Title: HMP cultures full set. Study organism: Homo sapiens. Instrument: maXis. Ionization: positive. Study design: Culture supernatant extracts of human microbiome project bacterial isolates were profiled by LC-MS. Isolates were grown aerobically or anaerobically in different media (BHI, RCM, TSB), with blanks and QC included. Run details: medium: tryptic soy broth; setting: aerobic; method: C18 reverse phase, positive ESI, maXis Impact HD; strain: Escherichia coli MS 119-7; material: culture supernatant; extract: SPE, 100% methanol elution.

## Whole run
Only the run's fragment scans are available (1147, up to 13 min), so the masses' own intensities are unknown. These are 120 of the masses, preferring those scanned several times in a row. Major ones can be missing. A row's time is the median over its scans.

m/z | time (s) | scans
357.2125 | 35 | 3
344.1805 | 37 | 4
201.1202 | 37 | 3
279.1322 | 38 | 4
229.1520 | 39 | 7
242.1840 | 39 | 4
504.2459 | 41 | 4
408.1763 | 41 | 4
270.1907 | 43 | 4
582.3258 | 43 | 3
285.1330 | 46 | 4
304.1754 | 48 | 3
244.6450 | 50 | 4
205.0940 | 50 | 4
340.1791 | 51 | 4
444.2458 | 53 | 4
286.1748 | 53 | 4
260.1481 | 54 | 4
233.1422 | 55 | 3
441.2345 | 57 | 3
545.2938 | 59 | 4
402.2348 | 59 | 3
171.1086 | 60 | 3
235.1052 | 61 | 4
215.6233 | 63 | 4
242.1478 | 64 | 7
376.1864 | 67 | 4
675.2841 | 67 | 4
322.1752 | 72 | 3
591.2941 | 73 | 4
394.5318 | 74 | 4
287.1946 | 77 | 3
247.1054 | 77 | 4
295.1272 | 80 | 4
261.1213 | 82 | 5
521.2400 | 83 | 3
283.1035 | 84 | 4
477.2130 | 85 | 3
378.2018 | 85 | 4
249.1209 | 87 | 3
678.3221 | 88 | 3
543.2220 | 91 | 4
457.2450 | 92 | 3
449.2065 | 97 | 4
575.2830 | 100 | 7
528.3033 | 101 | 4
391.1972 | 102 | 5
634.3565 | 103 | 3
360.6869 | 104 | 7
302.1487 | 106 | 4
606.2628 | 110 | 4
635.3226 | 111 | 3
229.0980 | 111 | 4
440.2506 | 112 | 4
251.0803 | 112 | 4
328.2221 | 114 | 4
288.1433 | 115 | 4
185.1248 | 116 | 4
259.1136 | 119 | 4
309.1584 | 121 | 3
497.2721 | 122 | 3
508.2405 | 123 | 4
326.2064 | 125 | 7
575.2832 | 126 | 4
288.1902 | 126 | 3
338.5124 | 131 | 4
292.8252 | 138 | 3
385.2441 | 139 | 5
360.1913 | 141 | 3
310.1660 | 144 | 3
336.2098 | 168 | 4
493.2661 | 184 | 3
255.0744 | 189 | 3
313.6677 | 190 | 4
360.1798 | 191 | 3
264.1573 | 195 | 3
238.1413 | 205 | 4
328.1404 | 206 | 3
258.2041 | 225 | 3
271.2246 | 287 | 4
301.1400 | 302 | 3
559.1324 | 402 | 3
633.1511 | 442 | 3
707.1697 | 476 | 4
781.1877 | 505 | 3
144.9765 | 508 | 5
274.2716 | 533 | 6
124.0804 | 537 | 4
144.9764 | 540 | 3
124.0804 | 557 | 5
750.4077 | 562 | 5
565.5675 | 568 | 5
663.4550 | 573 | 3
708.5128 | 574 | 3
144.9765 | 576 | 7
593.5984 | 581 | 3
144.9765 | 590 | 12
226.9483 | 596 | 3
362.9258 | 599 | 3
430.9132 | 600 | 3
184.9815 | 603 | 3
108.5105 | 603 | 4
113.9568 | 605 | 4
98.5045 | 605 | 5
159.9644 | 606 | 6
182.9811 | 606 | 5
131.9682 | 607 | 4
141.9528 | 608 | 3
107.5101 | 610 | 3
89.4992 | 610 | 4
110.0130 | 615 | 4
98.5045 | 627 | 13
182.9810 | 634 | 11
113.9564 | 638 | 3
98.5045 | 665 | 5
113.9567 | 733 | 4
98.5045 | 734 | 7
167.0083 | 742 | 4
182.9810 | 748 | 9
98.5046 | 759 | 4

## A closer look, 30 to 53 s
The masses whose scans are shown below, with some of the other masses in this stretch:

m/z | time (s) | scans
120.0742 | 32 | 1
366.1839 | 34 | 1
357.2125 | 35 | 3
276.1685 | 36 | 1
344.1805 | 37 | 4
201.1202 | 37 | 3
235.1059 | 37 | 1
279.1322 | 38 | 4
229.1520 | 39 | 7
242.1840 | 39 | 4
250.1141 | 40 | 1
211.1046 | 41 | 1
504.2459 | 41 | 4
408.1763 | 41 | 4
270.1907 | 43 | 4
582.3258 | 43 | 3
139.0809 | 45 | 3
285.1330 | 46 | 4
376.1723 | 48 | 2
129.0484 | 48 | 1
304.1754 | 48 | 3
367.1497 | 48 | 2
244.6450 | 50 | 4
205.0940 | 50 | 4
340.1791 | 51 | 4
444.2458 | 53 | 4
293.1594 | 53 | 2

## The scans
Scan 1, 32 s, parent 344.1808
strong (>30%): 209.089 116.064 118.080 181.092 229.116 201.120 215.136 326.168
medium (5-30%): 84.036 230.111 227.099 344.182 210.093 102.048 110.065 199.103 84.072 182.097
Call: Composition C15H26N3O6+; not identified further. A better scan would help confirm this. Some main peaks are unassigned, so the spectrum may be mixed.

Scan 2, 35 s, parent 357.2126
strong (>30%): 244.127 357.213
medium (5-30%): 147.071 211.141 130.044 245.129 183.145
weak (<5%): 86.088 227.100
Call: Ion formula probably C16H29N4O5+. The call may need more than this one scan.
Peak assignments: 357.213: C16H29N4O5+ (precursor); 244.127: C10H18N3O4+; 227.100: C10H15N2O4+

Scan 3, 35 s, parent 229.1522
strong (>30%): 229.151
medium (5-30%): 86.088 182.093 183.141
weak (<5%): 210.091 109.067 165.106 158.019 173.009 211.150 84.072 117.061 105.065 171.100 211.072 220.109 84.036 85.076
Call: Fragments with one fitting formula: 105.065 C3H9N2O2+. Formula: undetermined. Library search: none.

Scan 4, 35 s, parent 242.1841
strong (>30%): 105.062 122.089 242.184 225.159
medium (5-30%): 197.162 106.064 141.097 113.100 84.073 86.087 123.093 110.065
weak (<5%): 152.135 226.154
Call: Ion formula probably C12H24N3O2+. A better scan would help confirm this. Some main peaks are unassigned, so the spectrum may be mixed.

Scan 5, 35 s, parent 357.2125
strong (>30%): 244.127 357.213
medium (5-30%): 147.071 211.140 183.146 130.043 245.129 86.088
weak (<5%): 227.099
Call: Ion formula probably C16H29N4O5+. The call may need more than this one scan.
Peak assignments: 357.213: C16H29N4O5+ (precursor); 244.127: C10H18N3O4+; 211.140: C6H19N4O4+

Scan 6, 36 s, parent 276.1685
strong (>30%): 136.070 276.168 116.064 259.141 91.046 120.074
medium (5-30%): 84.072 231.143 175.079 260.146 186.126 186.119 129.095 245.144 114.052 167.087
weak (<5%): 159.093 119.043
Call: Ion formula probably C15H22N3O2+. A better scan would help confirm this. Some main peaks are unassigned, so the spectrum may be mixed.

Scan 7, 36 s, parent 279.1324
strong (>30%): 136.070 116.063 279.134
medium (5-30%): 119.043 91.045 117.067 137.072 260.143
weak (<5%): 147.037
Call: Ion formula probably C14H19N2O4+. A better scan would help confirm this.

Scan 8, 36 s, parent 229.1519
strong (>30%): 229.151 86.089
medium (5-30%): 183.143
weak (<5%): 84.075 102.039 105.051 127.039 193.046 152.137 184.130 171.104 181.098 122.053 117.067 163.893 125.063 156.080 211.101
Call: Mass differences fit CH3NO to 184.130. Formula: undetermined. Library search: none.

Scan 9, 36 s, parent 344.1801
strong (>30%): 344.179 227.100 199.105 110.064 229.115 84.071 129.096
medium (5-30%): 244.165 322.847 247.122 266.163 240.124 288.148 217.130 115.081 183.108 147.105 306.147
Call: Composition C15H26N3O6+; not identified further. A better scan would help confirm this. Some main peaks are unassigned, so the spectrum may be mixed.

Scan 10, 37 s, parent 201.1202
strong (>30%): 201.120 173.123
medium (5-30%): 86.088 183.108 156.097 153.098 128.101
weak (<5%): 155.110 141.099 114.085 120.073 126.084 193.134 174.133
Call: Mass differences fit H2O to 183.108, CH3NO to 156.097. Formula: undetermined. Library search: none.

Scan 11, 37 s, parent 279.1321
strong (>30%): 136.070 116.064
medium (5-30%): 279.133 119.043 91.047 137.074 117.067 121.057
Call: Composition C14H19N2O4+; not identified further. A better scan would help confirm this. Some main peaks are unassigned, so the spectrum may be mixed.

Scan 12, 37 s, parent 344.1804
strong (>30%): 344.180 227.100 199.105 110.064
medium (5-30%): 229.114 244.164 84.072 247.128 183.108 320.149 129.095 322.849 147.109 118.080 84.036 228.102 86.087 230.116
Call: Composition C15H26N3O6+; not identified further. A better scan would help confirm this. Some main peaks are unassigned, so the spectrum may be mixed.

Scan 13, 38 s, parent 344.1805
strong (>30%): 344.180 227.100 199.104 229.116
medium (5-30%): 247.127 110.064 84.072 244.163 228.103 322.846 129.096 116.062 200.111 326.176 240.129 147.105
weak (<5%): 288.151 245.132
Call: Composition C15H26N3O6+; not identified further. A better scan would help confirm this.

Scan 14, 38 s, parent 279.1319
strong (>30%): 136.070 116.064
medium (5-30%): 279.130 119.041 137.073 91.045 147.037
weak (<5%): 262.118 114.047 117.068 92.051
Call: Ion formula probably C14H19N2O4+. A better scan would help confirm this. Some main peaks are unassigned, so the spectrum may be mixed.

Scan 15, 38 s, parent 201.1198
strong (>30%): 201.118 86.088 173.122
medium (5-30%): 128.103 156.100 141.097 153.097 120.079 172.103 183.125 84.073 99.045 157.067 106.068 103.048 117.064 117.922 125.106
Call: Mass differences fit C2H4O2 to 141.097. Formula: undetermined. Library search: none.

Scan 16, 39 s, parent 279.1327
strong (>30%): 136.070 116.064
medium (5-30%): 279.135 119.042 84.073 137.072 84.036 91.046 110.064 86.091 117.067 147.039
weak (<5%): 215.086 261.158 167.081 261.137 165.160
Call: Ion formula probably C14H19N2O4+. A better scan would help confirm this. Some main peaks are unassigned, so the spectrum may be mixed.

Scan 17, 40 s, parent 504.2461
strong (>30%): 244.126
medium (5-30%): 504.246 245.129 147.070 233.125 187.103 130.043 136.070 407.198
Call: Ion C24H34N5O7+, likely [M+H]+ of C24H33N5O7; structure open. Class: Polypeptides.
Candidates for C24H33N5O7 [M+H]+, with the chance of each: NC(=O)CCC(NC(=O)C1CCCN1C(=O)C(Cc1ccc(O)cc1)NC(=O)C1CCCN1)C(=O)O (in silico): 22%; something else: 78%
Peak assignments: 504.246: C24H34N5O7+ (precursor); 244.126: C5H18N5O6+; 136.070: C3H10N3O3+

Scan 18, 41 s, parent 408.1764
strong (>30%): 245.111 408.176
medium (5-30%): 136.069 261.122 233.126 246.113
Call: Ion C19H26N3O7+, likely [M+H]+ of C19H25N3O7; structure open.
Candidates for C19H25N3O7 [M+H]+, with the chance of each: Tyr-Pro-Glu, NC(Cc1ccc(O)cc1)C(=O)N1CCCC1C(=O)NC(CCC(=O)O)C(=O)O: 43%; something else: 57%
Peak assignments: 408.176: C19H26N3O7+ (precursor); 261.122: C14H17N2O3+; 245.111: C10H17N2O5+

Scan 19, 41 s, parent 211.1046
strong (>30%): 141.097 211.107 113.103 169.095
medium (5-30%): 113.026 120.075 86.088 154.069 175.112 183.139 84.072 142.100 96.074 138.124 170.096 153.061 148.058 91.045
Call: Mass differences fit C2H2O to 169.095. Formula: undetermined. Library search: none.

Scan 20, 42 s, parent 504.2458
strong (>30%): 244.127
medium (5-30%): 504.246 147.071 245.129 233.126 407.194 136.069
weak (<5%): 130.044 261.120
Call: Ion C24H34N5O7+, likely [M+H]+ of C24H33N5O7; structure open. Class: Polypeptides.
Candidates for C24H33N5O7 [M+H]+, with the chance of each: NC(=O)CCC(NC(=O)C1CCCN1C(=O)C(Cc1ccc(O)cc1)NC(=O)C1CCCN1)C(=O)O (in silico): 23%; something else: 77%
Peak assignments: 504.246: C24H34N5O7+ (precursor); 244.127: C10H18N3O4+

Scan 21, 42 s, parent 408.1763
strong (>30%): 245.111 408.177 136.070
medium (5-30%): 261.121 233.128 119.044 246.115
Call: Ion C19H26N3O7+, likely [M+H]+ of C19H25N3O7; structure open. A better scan would help confirm this.
Candidates for C19H25N3O7 [M+H]+, with the chance of each: Tyr-Pro-Glu, NC(Cc1ccc(O)cc1)C(=O)N1CCCC1C(=O)NC(CCC(=O)O)C(=O)O: 15%; something else: 85%
Peak assignments: 261.121: C14H17N2O3+; 245.111: C10H17N2O5+; 233.128: C13H17N2O2+; 119.044: C3H7N2O3+

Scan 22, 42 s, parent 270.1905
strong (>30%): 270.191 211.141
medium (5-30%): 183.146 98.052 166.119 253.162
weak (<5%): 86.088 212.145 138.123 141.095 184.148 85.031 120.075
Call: Ion formula probably C12H24N5O2+. A better scan would help confirm this.

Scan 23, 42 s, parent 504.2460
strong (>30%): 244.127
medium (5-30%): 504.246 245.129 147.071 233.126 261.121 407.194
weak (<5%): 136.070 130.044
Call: Ion C24H34N5O7+, likely [M+H]+ of C24H33N5O7; structure open. Class: Polypeptides.
Candidates for C24H33N5O7 [M+H]+, with the chance of each: NC(=O)CCC(NC(=O)C1CCCN1C(=O)C(Cc1ccc(O)cc1)NC(=O)C1CCCN1)C(=O)O (in silico): 23%; something else: 77%
Peak assignments: 504.246: C24H34N5O7+ (precursor); 244.127: C10H18N3O4+

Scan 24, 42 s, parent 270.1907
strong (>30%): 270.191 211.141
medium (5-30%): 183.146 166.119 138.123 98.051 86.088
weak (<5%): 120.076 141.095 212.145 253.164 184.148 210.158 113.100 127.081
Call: Ion formula probably C12H24N5O2+. A better scan would help confirm this.

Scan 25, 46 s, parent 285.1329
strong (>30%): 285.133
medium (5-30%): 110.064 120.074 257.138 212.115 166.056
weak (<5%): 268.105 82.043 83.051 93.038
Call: Ion formula probably C15H17N4O2+. A better scan would help confirm this.

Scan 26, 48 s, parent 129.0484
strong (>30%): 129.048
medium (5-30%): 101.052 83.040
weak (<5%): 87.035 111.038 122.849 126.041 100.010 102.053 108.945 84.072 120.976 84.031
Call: Mass differences fit H2O to 111.038, CO to 101.052. Formula: undetermined. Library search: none.

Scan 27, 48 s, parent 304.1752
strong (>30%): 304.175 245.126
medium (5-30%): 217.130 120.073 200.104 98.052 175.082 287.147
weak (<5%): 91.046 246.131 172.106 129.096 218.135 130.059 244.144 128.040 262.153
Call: [M+H]+ of C15H21N5O2; a weak lead is N=C(N)NCCCC1NC(=O)C(Cc2ccccc2)NC1=O or something close to it. Class: Carboxylic acids and derivatives. A better scan would help confirm this.
Peak assignments: 304.175: C15H22N5O2+ (precursor); 287.147: C15H19N4O2+ (loss of NH3); 262.153: C14H20N3O2+ (loss of CH2N2); 244.144: C14H18N3O+ (loss of CH4N2O); 217.130: C11H15N5+•; 200.104: C11H12N4+•; 130.059: C4H8N3O2+

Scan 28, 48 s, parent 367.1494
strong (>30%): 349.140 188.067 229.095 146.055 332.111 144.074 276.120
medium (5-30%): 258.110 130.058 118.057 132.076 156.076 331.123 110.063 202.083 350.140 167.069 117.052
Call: Likely 1-beta-D-Glucopyranosyl-L-tryptophan, NC(Cc1cn(C2OC(CO)C(O)C(O)C2O)c2ccccc12)C(=O)O (C17H22N2O7, [M+H]+).
Candidates for C17H22N2O7 [M+H]+, with the chance of each: 1-beta-D-Glucopyranosyl-L-tryptophan, NC(Cc1cn(C2OC(CO)C(O)C(O)C2O)c2ccccc12)C(=O)O: 79%; O=C(O)C(Cc1c[nH]c2ccccc12)NCC(=O)C(O)C(O)C(O)CO: 8%; something else: 13%
Peak assignments: 349.140: C17H21N2O6+ (loss of H2O); 332.111: C17H18NO6+ (loss of H2O + NH3); 229.095: C13H13N2O2+; 167.069: C9H11O3+

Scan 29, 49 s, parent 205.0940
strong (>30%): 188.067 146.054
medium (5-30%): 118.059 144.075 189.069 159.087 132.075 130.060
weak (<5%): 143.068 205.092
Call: Composition C6H13N4O4+; not identified further. Possibly formed in the source.
Peak assignments: 205.092: C6H13N4O4+ (precursor); 188.067: C6H10N3O4+ (loss of NH3); 159.087: C5H11N4O2+ (loss of CH2O2); 144.075: C5H10N3O2+ (loss of CH3NO2); 130.060: C4H8N3O2+ (loss of C2H5NO2)

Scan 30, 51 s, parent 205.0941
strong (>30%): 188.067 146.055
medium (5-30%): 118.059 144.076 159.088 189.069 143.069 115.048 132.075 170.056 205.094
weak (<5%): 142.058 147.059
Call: Composition C6H13N4O4+; not identified further. Possibly formed in the source.
Peak assignments: 205.094: C6H13N4O4+ (precursor); 188.067: C6H10N3O4+ (loss of NH3); 170.056: C6H8N3O3+ (loss of H2O + NH3); 159.088: C5H11N4O2+ (loss of CH2O2); 146.055: C4H8N3O3+ (loss of C2H5NO); 144.076: C5H10N3O2+ (loss of CH3NO2); 132.075: C4H10N3O2+ (loss of C2H3NO2)

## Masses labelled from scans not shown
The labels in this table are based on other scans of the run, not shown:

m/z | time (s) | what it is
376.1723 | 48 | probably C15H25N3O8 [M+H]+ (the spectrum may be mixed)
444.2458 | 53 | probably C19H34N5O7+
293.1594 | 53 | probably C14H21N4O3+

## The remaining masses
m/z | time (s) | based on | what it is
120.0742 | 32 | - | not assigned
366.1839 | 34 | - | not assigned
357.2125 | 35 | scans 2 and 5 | tentatively C16H29N4O5+
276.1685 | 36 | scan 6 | tentatively C15H22N3O2+ (the spectrum may be mixed)
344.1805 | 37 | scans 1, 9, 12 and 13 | probably C15H26N3O6+ (the spectrum may be mixed)
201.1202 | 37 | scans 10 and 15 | not assigned
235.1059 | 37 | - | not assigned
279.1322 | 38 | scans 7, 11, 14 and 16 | tentatively C14H19N2O4+
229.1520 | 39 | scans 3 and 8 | not assigned
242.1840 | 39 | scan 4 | tentatively C12H24N3O2+ (the spectrum may be mixed)
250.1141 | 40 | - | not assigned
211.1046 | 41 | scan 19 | not assigned
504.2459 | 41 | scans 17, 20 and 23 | probably C24H33N5O7 [M+H]+
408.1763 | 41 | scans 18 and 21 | probably C19H25N3O7 [M+H]+
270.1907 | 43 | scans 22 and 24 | tentatively C12H24N5O2+
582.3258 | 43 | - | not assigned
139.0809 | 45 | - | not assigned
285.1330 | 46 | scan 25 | tentatively C15H17N4O2+
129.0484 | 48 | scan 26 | not assigned
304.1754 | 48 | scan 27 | tentatively N=C(N)NCCCC1NC(=O)C(Cc2ccccc2)NC1=O or an isomer, C15H21N5O2 [M+H]+
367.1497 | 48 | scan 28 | likely 1-beta-D-Glucopyranosyl-L-tryptophan, C17H22N2O7 [M+H]+
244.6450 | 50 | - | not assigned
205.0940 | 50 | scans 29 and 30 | probably C6H13N4O4+
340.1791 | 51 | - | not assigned